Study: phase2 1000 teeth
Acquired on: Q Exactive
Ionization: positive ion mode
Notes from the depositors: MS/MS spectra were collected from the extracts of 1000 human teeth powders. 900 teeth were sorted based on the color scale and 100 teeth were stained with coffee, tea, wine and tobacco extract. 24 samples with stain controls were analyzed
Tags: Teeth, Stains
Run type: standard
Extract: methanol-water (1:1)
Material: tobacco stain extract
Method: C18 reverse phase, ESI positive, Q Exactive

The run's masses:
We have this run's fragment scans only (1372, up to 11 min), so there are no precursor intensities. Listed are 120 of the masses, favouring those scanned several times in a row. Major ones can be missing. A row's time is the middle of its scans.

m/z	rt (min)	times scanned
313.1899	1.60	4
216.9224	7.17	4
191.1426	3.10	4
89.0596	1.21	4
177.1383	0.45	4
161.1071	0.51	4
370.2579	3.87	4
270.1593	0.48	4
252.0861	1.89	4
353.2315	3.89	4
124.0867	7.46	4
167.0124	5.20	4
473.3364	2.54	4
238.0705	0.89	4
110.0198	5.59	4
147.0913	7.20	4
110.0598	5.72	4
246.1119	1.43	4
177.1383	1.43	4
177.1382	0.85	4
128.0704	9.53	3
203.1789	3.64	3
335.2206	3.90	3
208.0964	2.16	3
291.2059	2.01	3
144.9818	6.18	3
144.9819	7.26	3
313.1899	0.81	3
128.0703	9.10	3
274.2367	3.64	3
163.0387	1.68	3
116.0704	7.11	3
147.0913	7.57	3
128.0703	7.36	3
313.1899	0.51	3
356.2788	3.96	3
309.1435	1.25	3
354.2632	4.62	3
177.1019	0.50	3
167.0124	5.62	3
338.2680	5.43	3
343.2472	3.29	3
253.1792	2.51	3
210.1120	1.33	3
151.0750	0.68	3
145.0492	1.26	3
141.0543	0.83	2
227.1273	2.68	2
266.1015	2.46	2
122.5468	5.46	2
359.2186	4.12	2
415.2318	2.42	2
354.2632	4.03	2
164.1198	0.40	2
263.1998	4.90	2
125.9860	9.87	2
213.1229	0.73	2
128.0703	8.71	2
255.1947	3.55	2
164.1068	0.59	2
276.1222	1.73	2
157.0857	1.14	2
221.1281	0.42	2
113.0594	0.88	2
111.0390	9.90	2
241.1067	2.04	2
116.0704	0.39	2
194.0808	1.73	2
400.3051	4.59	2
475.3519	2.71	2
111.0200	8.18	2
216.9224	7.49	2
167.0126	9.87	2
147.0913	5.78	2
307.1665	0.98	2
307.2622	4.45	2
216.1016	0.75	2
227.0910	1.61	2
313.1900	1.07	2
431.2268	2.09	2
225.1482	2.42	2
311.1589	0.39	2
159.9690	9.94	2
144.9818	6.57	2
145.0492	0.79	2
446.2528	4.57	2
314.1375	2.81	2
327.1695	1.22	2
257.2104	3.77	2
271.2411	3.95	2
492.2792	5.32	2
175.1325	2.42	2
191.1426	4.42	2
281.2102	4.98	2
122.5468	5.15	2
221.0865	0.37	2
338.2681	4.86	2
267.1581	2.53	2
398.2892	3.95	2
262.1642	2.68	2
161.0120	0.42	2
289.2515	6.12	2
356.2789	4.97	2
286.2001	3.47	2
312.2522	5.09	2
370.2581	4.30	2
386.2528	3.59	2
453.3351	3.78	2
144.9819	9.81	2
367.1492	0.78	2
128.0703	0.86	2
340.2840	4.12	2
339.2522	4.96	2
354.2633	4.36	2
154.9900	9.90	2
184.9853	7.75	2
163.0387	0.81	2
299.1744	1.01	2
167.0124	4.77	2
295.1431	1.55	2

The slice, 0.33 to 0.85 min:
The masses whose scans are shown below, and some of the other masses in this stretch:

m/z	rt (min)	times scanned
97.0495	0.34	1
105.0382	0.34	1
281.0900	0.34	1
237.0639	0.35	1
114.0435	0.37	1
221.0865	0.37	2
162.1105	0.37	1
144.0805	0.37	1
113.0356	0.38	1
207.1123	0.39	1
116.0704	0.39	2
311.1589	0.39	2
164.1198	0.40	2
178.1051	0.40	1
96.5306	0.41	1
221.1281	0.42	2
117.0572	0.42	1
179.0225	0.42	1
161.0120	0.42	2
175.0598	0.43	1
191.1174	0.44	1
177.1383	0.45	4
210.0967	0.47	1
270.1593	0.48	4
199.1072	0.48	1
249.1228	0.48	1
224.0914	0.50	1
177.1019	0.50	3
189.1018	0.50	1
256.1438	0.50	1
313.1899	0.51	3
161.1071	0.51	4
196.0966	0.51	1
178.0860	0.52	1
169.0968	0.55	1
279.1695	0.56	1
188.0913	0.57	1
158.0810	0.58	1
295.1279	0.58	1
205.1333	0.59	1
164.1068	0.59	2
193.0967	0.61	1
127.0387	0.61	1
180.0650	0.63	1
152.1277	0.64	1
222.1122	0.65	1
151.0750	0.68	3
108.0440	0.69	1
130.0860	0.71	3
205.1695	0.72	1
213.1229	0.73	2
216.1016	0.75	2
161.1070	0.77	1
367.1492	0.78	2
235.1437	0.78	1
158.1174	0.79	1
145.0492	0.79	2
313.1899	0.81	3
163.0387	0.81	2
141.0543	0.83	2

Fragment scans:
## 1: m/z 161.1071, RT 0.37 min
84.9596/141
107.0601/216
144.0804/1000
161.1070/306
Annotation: Ion formula C10H13N2+; adduct and structure open. May be an in-source fragment.
Peak formulas, by exact mass: 161.1070: C10H13N2+ precursor; 144.0804: C10H10N+ loss of NH3; 107.0601: C6H7N2+ loss of C4H6

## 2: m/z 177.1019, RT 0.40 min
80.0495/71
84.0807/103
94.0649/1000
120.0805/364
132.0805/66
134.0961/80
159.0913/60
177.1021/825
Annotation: Ion C10H13N2O+, likely [M+H]+ of C10H12N2O; structure open.
Possible structures for C10H12N2O [M+H]+ (probability): 0.27 cotinine, CN1C(=O)CCC1c1cccnc1; 0.06 N-Formylnornicotine, O=CN1CCCC1c1cccnc1; 0.67 other
Peak formulas, by exact mass: 177.1021: C10H13N2O+ precursor; 159.0913: C10H11N2+ loss of H2O; 134.0961: C9H12N+ loss of HNCO; 132.0805: C9H10N+ loss of CH3NO; 120.0805: C8H10N+ loss of C2H3NO; 94.0649: C6H8N+ loss of C4H5NO; 84.0807: C5H10N+ loss of C5H3NO; 80.0495: C5H6N+ loss of C5H7NO

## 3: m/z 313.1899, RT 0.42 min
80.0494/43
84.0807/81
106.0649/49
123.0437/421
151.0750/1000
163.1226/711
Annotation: Ion formula C19H25N2O2+; adduct and structure open.
Peak formulas, by exact mass: 163.1226: C10H15N2+ loss of C9H10O2; 151.0750: C9H11O2+ loss of C10H14N2; 123.0437: C7H7O2+ loss of C12H18N2; 106.0649: C7H8N+; 84.0807: C5H10N+; 80.0494: C5H6N+

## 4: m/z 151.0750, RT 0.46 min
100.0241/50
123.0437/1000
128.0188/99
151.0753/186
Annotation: Ion formula C9H11O2+; adduct and structure open.
Peak formulas, by exact mass: 151.0753: C9H11O2+ precursor; 123.0437: C7H7O2+ loss of C2H4

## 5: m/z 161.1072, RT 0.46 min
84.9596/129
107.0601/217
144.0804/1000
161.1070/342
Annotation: Ion formula C10H13N2+; adduct and structure open. May be an in-source fragment.
Peak formulas, by exact mass: 161.1070: C10H13N2+ precursor; 144.0804: C10H10N+ loss of NH3; 107.0601: C6H7N2+ loss of C4H6

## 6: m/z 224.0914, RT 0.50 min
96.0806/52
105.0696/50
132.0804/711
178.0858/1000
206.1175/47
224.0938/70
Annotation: [M+H]+ of C11H13NO4; best candidate, uncertain: 2-(carboxymethylamino)-3-phenylpropanoic acid, O=C(O)CNC(Cc1ccccc1)C(=O)O.
Possible structures for C11H13NO4 [M+H]+ (probability): 0.52 2-(carboxymethylamino)-3-phenylpropanoic acid, O=C(O)CNC(Cc1ccccc1)C(=O)O; 0.48 other
Peak formulas, by exact mass: 224.0938: C11H14NO4+ precursor; 178.0858: C10H12NO2+ loss of CH2O2; 132.0804: C9H10N+ loss of C2H4O4; 105.0696: C8H9+ loss of C3H5NO4; 96.0806: C6H10N+ loss of C5H4O4

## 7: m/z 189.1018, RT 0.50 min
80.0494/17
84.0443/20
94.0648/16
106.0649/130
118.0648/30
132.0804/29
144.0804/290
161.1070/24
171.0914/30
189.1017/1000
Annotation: Ion formula C11H13N2O+; adduct and structure open.
Possible structures for C11H12N2O [M+H]+ (probability): 0.20 N'-Formylanatabine, O=CN1CC=CCC1c1cccnc1; 0.80 other
Peak formulas, by exact mass: 189.1017: C11H13N2O+ precursor; 171.0914: C11H11N2+ loss of H2O; 161.1070: C10H13N2+ loss of CO; 144.0804: C10H10N+ loss of CH3NO; 132.0804: C9H10N+ loss of C2H3NO; 118.0648: C8H8N+ loss of C3H5NO; 106.0649: C7H8N+ loss of C4H5NO; 94.0648: C6H8N+ loss of C5H5NO; 84.0443: C4H6NO+ loss of C7H7N; 80.0494: C5H6N+ loss of C6H7NO

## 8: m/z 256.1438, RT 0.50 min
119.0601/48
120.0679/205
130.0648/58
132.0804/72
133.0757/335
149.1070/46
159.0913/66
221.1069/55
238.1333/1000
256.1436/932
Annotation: Ion C15H18N3O+, likely [M+H]+ of C15H17N3O; structure open.
Peak formulas, by exact mass: 256.1436: C15H18N3O+ precursor; 238.1333: C15H16N3+ loss of H2O; 221.1069: C15H13N2+ loss of H2O + NH3; 159.0913: C10H11N2+ loss of C5H7NO; 149.1070: C9H13N2+ loss of C6H5NO; 133.0757: C8H9N2+ loss of C7H9NO; 132.0804: C9H10N+ loss of C6H8N2O; 130.0648: C9H8N+ loss of C6H10N2O; 120.0679: C7H8N2+•; 119.0601: C7H7N2+ loss of C8H11NO

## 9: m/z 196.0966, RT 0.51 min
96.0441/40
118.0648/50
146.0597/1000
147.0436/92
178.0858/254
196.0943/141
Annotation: Ion C10H14NO3+, likely [M+H]+ of C10H13NO3; structure open.
Peak formulas, by exact mass: 196.0943: C10H14NO3+ precursor; 178.0858: C10H12NO2+ loss of H2O; 147.0436: C9H7O2+; 146.0597: C9H8NO+; 118.0648: C8H8N+ loss of C2H6O3; 96.0441: C5H6NO+ loss of C5H8O2

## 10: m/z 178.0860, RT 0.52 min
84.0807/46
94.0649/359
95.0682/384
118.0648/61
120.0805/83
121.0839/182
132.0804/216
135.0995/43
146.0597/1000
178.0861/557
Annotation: Ion C10H12NO2+, likely [M+H]+ of C10H11NO2; structure open.
Peak formulas, by exact mass: 178.0861: C10H12NO2+ precursor; 146.0597: C9H8NO+ loss of CH4O; 132.0804: C9H10N+ loss of CH2O2; 120.0805: C8H10N+ loss of C2H2O2; 118.0648: C8H8N+ loss of C2H4O2; 94.0649: C6H8N+ loss of C4H4O2

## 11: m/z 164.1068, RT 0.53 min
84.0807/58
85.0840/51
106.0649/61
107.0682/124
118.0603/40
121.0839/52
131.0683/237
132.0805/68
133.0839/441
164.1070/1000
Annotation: Ion formula C10H14NO+; adduct and structure open. A better scan would help confirm this.

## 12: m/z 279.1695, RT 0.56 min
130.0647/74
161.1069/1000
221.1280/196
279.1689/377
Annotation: Best ion formula, uncertain: C15H23N2O3+.
Peak formulas, by exact mass: 279.1689: C15H23N2O3+ precursor; 221.1280: C12H17N2O2+ loss of C3H6O; 161.1069: C10H13N2+ loss of C5H10O3; 130.0647: C9H8N+ loss of C6H15NO3

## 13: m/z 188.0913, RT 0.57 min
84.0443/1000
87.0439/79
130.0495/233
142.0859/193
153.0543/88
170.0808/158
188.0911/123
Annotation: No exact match. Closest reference: Glutamic acid gamma methyl ester, COC(=O)CCC(N)C(=O)O ([M+H]+ 162.0761), shifted by +26.0157 (+C2H2). 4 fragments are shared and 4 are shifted. That gives C8H13NO4 ([M+H]+). The link is tentative.
Peak formulas, by exact mass: 188.0911: C8H14NO4+ precursor; 170.0808: C8H12NO3+ loss of H2O; 153.0543: C8H9O3+ loss of H2O + NH3; 142.0859: C7H12NO2+ loss of CH2O2; 130.0495: C5H8NO3+ loss of C3H6O; 84.0443: C4H6NO+ loss of C4H8O3

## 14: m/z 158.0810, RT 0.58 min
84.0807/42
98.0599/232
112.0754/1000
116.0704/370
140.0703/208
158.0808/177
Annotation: Ion C7H12NO3+, likely [M+H]+ of C7H11NO3; structure open.
Possible structures for C7H11NO3 [M+H]+ (probability): 0.19 N-acetylproline, CC(=O)N1CCCC1C(=O)O; 0.81 other
Peak formulas, by exact mass: 158.0808: C7H12NO3+ precursor; 140.0703: C7H10NO2+ loss of H2O; 116.0704: C5H10NO2+ loss of C2H2O; 112.0754: C6H10NO+ loss of CH2O2; 98.0599: C5H8NO+ loss of C2H4O2; 84.0807: C5H10N+ loss of C2H2O3

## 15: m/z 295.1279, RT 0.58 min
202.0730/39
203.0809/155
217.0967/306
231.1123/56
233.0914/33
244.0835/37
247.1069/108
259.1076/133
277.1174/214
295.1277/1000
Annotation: Ion C14H19N2O5+, likely [M+H]+ of C14H18N2O5; structure open.
Peak formulas, by exact mass: 295.1277: C14H19N2O5+ precursor; 277.1174: C14H17N2O4+ loss of H2O; 259.1076: C14H15N2O3+ loss of 2 H2O; 247.1069: C13H15N2O3+ loss of CH4O2; 244.0835: C13H12N2O3+•; 233.0914: C12H13N2O3+ loss of C2H6O2; 231.1123: C13H15N2O2+ loss of CH2O2 + H2O; 217.0967: C12H13N2O2+ loss of C2H6O3; 203.0809: C11H11N2O2+ loss of C3H8O3; 202.0730: C11H10N2O2+•

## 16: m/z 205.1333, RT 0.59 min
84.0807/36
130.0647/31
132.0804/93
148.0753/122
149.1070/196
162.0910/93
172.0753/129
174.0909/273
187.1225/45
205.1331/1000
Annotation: Ion C12H17N2O+, likely [M+H]+ of C12H16N2O; structure open.
Possible structures for C12H16N2O [M+H]+ (probability): 0.19 1-[5-[(2S)-1-methylpyrrolidin-2-yl]-3-pyridinyl]ethanone, CC(=O)c1cncc(C2CCCN2C)c1; 0.15 1-[5-(1-methylpyrrolidin-2-yl)-2-pyridinyl]ethanone, CC(=O)c1ccc(C2CCCN2C)cn1; 0.09 1-(2-pyridin-3-ylpyrrolidin-1-yl)propan-1-one, CCC(=O)N1CCCC1c1cccnc1 (in silico); 0.57 other
Peak formulas, by exact mass: 205.1331: C12H17N2O+ precursor; 187.1225: C12H15N2+ loss of H2O; 174.0909: C11H12NO+ loss of CH5N; 162.0910: C10H12NO+ loss of C2H5N; 149.1070: C9H13N2+ loss of C3H4O; 148.0753: C9H10NO+ loss of C3H7N; 132.0804: C9H10N+ loss of C3H7NO; 130.0647: C9H8N+ loss of C3H9NO; 84.0807: C5H10N+ loss of C7H7NO

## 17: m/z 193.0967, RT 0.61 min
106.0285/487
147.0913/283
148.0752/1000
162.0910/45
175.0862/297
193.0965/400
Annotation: Ion C10H13N2O2+, likely [M+H]+ of C10H12N2O2; structure open.
Possible structures for C10H12N2O2 [M+H]+ (probability): 0.48 3-(4-Formylaminobutyryl)pyridine, O=CNCCCC(=O)c1cccnc1; 0.52 other
Peak formulas, by exact mass: 193.0965: C10H13N2O2+ precursor; 175.0862: C10H11N2O+ loss of H2O; 148.0752: C9H10NO+ loss of CH3NO; 147.0913: C9H11N2+ loss of CH2O2; 106.0285: C6H4NO+ loss of C4H9NO

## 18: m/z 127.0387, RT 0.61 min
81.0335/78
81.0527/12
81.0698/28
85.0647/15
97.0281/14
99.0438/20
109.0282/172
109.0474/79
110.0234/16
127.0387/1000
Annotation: Ion formula C6H7O3+; adduct and structure open.
Peak formulas, by exact mass: 127.0387: C6H7O3+ precursor; 109.0282: C6H5O2+ loss of H2O; 99.0438: C5H7O2+ loss of CO; 97.0281: C5H5O2+ loss of CH2O; 81.0335: C5H5O+ loss of CH2O2

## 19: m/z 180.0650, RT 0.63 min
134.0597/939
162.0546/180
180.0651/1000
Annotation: [M+H]+ of C9H9NO3, probably O=C(O)CCC(=O)c1cccnc1.
Possible structures for C9H9NO3 [M+H]+ (probability): 0.77 O=C(O)CCC(=O)c1cccnc1; 0.23 other
Peak formulas, by exact mass: 180.0651: C9H10NO3+ precursor; 162.0546: C9H8NO2+ loss of H2O; 134.0597: C8H8NO+ loss of CH2O2

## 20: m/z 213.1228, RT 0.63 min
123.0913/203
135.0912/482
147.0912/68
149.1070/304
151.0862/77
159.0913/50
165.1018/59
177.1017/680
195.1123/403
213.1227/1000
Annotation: Ion C10H17N2O3+, likely [M+H]+ of C10H16N2O3; structure open. Likely class: Diazines.
Possible structures for C10H16N2O3 [M+H]+ (probability): 0.08 Cc1cnc(C)c(CC(O)C(O)CO)n1 (in silico); 0.07 4-(5,6-dimethylpyrazin-2-yl)butane-1,2,3-triol, Cc1ncc(CC(O)C(O)CO)nc1C; 0.04 Cc1cnc(CC(O)C(O)CO)c(C)n1 (in silico); 0.81 other
Peak formulas, by exact mass: 213.1227: C10H17N2O3+ precursor; 195.1123: C10H15N2O2+ loss of H2O; 177.1017: C10H13N2O+ loss of 2 H2O; 165.1018: C9H13N2O+ loss of CH4O2; 159.0913: C10H11N2+ loss of 3 H2O; 151.0862: C8H11N2O+ loss of C2H6O2; 149.1070: C9H13N2+ loss of CH2O2 + H2O; 147.0912: C9H11N2+; 135.0912: C8H11N2+ loss of C2H6O3; 123.0913: C7H11N2+ loss of C3H6O3

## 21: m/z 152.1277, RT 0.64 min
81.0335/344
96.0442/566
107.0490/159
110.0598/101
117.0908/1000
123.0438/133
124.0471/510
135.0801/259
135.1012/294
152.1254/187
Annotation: Ion C6H18NO3+, likely [M+NH4]+ of C6H14O3; structure open.

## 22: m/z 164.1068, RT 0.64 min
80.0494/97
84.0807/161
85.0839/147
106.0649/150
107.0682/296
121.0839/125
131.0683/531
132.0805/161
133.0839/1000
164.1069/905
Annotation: Ion formula C10H14NO+; adduct and structure open. A better scan would help confirm this.

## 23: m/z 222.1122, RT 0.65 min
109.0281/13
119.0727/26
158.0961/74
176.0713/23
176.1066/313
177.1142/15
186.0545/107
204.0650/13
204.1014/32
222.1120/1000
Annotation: [M+H]+ of C12H15NO3; best candidate, uncertain: 2-(2-oxopropylamino)-3-phenylpropanoic acid, CC(=O)CNC(Cc1ccccc1)C(=O)O.
Possible structures for C12H15NO3 [M+H]+ (probability): 0.51 2-(2-oxopropylamino)-3-phenylpropanoic acid, CC(=O)CNC(Cc1ccccc1)C(=O)O; 0.49 other
Peak formulas, by exact mass: 222.1120: C12H16NO3+ precursor; 204.1014: C12H14NO2+ loss of H2O; 176.1066: C11H14NO+ loss of CH2O2; 158.0961: C11H12N+ loss of CH2O2 + H2O; 109.0281: C6H5O2+ loss of C6H11NO

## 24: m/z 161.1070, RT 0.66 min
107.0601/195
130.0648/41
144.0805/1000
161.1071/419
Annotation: Putatively Anatabine (C10H12N2, [M+H]+): C1=CCC(c2cccnc2)NC1.
Peak formulas, by exact mass: 161.1071: C10H13N2+ precursor; 144.0805: C10H10N+ loss of NH3; 107.0601: C6H7N2+ loss of C4H6

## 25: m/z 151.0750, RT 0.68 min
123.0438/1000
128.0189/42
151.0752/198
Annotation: Ion formula C9H11O2+; adduct and structure open.
Peak formulas, by exact mass: 151.0752: C9H11O2+ precursor; 123.0438: C7H7O2+ loss of C2H4

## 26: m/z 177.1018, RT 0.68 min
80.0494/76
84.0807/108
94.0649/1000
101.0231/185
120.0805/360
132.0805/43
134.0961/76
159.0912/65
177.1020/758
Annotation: Ion formula C10H13N2O+; adduct and structure open. May be an in-source fragment.
Peak formulas, by exact mass: 177.1020: C10H13N2O+ precursor; 159.0912: C10H11N2+ loss of H2O; 134.0961: C9H12N+ loss of HNCO; 132.0805: C9H10N+ loss of CH3NO; 120.0805: C8H10N+ loss of C2H3NO; 94.0649: C6H8N+ loss of C4H5NO; 84.0807: C5H10N+ loss of C5H3NO; 80.0494: C5H6N+ loss of C5H7NO

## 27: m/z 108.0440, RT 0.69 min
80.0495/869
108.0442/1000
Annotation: Ion formula C6H6NO+; adduct and structure open.
Peak formulas, by exact mass: 108.0442: C6H6NO+ precursor; 80.0495: C5H6N+ loss of CO

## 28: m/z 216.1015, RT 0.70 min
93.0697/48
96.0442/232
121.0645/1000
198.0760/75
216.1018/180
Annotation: Ion C13H14NO2+, likely [M+H]+ of C13H13NO2; structure open.
Possible structures for C13H14NO2 [M]+ (probability): 0.19 Oc1ccc(CC[n+]2cccc(O)c2)cc1 (in silico); 0.81 other
Peak formulas, by exact mass: 216.1018: C13H14NO2+ precursor; 121.0645: C8H9O+ loss of C5H5NO; 96.0442: C5H6NO+ loss of C8H8O; 93.0697: C7H9+ loss of C6H5NO2

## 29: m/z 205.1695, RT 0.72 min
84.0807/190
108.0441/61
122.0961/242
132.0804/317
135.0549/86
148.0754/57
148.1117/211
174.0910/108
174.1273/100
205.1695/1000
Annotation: Ion C13H21N2+, likely [M+H]+ of C13H20N2; structure open.
Possible structures (probability): 0.04 5-(1-methylpyrrolidin-2-yl)-2-propylpyridine, CCCc1ccc(C2CCCN2C)cn1 as [M+H]+; 0.04 3-[(2S)-1-methylpyrrolidin-2-yl]-1-propylpyridin-1-ium, CCC[n+]1cccc(C2CCCN2C)c1 as [M]+; 0.04 3-(1-methylpyrrolidin-2-yl)-5-propylpyridine, CCCc1cncc(C2CCCN2C)c1 as [M+H]+; 0.88 other
Peak formulas, by exact mass: 205.1695: C13H21N2+ precursor; 174.1273: C12H16N+ loss of CH5N; 148.1117: C10H14N+ loss of C3H7N; 132.0804: C9H10N+ loss of C4H11N; 122.0961: C8H12N+ loss of C5H9N; 84.0807: C5H10N+ loss of C8H11N

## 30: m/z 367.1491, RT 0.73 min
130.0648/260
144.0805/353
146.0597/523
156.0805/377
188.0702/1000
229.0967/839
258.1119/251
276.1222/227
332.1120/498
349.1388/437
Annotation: Level 3: C17H22N2O7 | [M+H]+ | 1-beta-D-Glucopyranosyl-L-tryptophan or isomer | NC(Cc1cn(C2OC(CO)C(O)C(O)C2O)c2ccccc12)C(=O)O.
Peak formulas, by exact mass: 332.1120: C17H18NO6+ loss of H2O + NH3; 276.1222: C15H18NO4+ loss of C2H5NO3; 258.1119: C15H16NO3+ loss of C2H7NO4; 229.0967: C13H13N2O2+ loss of C4H10O5; 188.0702: C11H10NO2+ loss of C6H13NO5; 156.0805: C11H10N+; 146.0597: C9H8NO+; 144.0805: C10H10N+; 130.0648: C9H8N+

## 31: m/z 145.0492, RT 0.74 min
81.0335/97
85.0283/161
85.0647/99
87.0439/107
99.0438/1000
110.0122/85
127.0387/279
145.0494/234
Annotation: Ion formula C6H9O4+; adduct and structure open.
Peak formulas, by exact mass: 145.0494: C6H9O4+ precursor; 127.0387: C6H7O3+ loss of H2O; 99.0438: C5H7O2+ loss of CH2O2; 87.0439: C4H7O2+ loss of C2H2O2; 85.0283: C4H5O2+ loss of C2H4O2; 81.0335: C5H5O+ loss of CH2O2 + H2O

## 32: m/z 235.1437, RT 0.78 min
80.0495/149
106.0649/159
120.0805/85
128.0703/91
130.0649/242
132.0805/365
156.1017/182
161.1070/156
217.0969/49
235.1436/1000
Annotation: Ion C13H19N2O2+, likely [M+H]+ of C13H18N2O2; structure open.
Possible structures for C13H18N2O2 [M+H]+ (probability): 0.24 CCOC(=O)CN1CCCC1c1cccnc1 (in silico); 0.76 other
Peak formulas, by exact mass: 235.1436: C13H19N2O2+ precursor; 161.1070: C10H13N2+ loss of C3H6O2; 156.1017: C8H14NO2+ loss of C5H5N; 132.0805: C9H10N+ loss of C4H9NO2; 130.0649: C9H8N+ loss of C4H11NO2; 128.0703: C6H10NO2+ loss of C7H9N; 120.0805: C8H10N+ loss of C5H9NO2; 106.0649: C7H8N+ loss of C6H11NO2; 80.0495: C5H6N+ loss of C8H13NO2

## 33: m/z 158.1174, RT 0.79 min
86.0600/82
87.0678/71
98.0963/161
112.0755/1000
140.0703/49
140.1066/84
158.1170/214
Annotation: Ion C8H16NO2+, likely [M+H]+ of C8H15NO2; structure open.
Peak formulas, by exact mass: 158.1170: C8H16NO2+ precursor; 140.1066: C8H14NO+ loss of H2O; 112.0755: C6H10NO+ loss of C2H6O; 98.0963: C6H12N+ loss of C2H4O2; 86.0600: C4H8NO+ loss of C4H8O

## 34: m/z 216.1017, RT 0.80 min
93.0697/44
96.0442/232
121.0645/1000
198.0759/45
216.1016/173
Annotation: Ion C13H14NO2+, likely [M+H]+ of C13H13NO2; structure open.
Possible structures for C13H14NO2 [M]+ (probability): 0.19 Oc1ccc(CC[n+]2cccc(O)c2)cc1 (in silico); 0.81 other
Peak formulas, by exact mass: 216.1016: C13H14NO2+ precursor; 121.0645: C8H9O+ loss of C5H5NO; 96.0442: C5H6NO+ loss of C8H8O; 93.0697: C7H9+ loss of C6H5NO2

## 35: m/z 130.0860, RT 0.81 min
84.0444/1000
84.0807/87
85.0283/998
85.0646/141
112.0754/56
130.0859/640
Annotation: Ion formula C6H12NO2+; adduct and structure open.
Peak formulas, by exact mass: 130.0859: C6H12NO2+ precursor; 112.0754: C6H10NO+ loss of H2O; 85.0646: C5H9O+ loss of CH3NO; 85.0283: C4H5O2+ loss of C2H7N; 84.0807: C5H10N+ loss of CH2O2; 84.0444: C4H6NO+ loss of C2H6O

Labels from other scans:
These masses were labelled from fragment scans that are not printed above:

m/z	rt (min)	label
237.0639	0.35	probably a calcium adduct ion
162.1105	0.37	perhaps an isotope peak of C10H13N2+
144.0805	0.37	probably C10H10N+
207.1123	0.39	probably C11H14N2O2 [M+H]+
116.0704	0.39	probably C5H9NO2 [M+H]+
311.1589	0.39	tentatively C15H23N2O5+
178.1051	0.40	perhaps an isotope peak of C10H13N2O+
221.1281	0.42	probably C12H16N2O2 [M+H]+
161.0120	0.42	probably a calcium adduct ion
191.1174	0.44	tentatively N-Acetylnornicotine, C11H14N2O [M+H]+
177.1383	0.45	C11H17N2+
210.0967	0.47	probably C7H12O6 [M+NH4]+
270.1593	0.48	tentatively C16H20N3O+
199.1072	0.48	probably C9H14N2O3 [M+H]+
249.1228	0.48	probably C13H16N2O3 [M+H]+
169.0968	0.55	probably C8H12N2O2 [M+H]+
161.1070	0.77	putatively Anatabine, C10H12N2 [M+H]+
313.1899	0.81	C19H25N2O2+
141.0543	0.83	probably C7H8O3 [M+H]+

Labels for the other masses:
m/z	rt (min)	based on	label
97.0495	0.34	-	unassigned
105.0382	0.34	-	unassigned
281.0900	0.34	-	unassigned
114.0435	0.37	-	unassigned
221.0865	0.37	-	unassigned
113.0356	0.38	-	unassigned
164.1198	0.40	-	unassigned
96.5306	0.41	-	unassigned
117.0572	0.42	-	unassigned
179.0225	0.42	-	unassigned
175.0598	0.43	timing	probably [M+H-H2O]+ of the molecule that gives 210.0967 (C7H12O6)
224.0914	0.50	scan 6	tentatively 2-(carboxymethylamino)-3-phenylpropanoic acid, C11H13NO4 [M+H]+
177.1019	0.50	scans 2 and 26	probably C10H12N2O [M+H]+
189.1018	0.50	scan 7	C11H13N2O+
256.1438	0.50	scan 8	probably C15H17N3O [M+H]+
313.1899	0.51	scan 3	C19H25N2O2+
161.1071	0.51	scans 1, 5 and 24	putatively Anatabine, C10H12N2 [M+H]+
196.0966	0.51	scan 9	probably C10H13NO3 [M+H]+
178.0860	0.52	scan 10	probably C10H11NO2 [M+H]+
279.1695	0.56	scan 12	tentatively C15H23N2O3+
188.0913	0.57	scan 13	probably C8H13NO4 [M+H]+
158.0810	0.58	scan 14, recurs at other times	probably C7H11NO3 [M+H]+ (perhaps background, or a peak's tail)
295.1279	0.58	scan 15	probably C14H18N2O5 [M+H]+
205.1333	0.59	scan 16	probably C12H16N2O [M+H]+
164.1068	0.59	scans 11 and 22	probably C10H14NO+
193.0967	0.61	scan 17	probably C10H12N2O2 [M+H]+
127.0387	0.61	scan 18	C6H7O3+
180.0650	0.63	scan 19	likely O=C(O)CCC(=O)c1cccnc1, C9H9NO3 [M+H]+
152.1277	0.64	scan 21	probably C6H14O3 [M+NH4]+
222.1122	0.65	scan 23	tentatively 2-(2-oxopropylamino)-3-phenylpropanoic acid, C12H15NO3 [M+H]+
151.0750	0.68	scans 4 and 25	C9H11O2+
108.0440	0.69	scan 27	C6H6NO+
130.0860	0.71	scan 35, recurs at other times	C6H12NO2+ (perhaps background, or a peak's tail)
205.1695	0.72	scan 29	probably C13H20N2 [M+H]+
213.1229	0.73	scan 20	probably C10H16N2O3 [M+H]+
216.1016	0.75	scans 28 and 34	probably C13H13NO2 [M+H]+
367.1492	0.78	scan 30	tentatively 1-beta-D-Glucopyranosyl-L-tryptophan or an isomer, C17H22N2O7 [M+H]+
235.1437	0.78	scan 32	probably C13H18N2O2 [M+H]+
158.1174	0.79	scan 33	probably C8H15NO2 [M+H]+
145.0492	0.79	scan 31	C6H9O4+
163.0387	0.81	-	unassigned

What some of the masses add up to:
- At 0.47 min, 2 masses probably come from one molecule, C7H12O6: 210.0967 [M+NH4]+ and 175.0598 [M+H-H2O]+.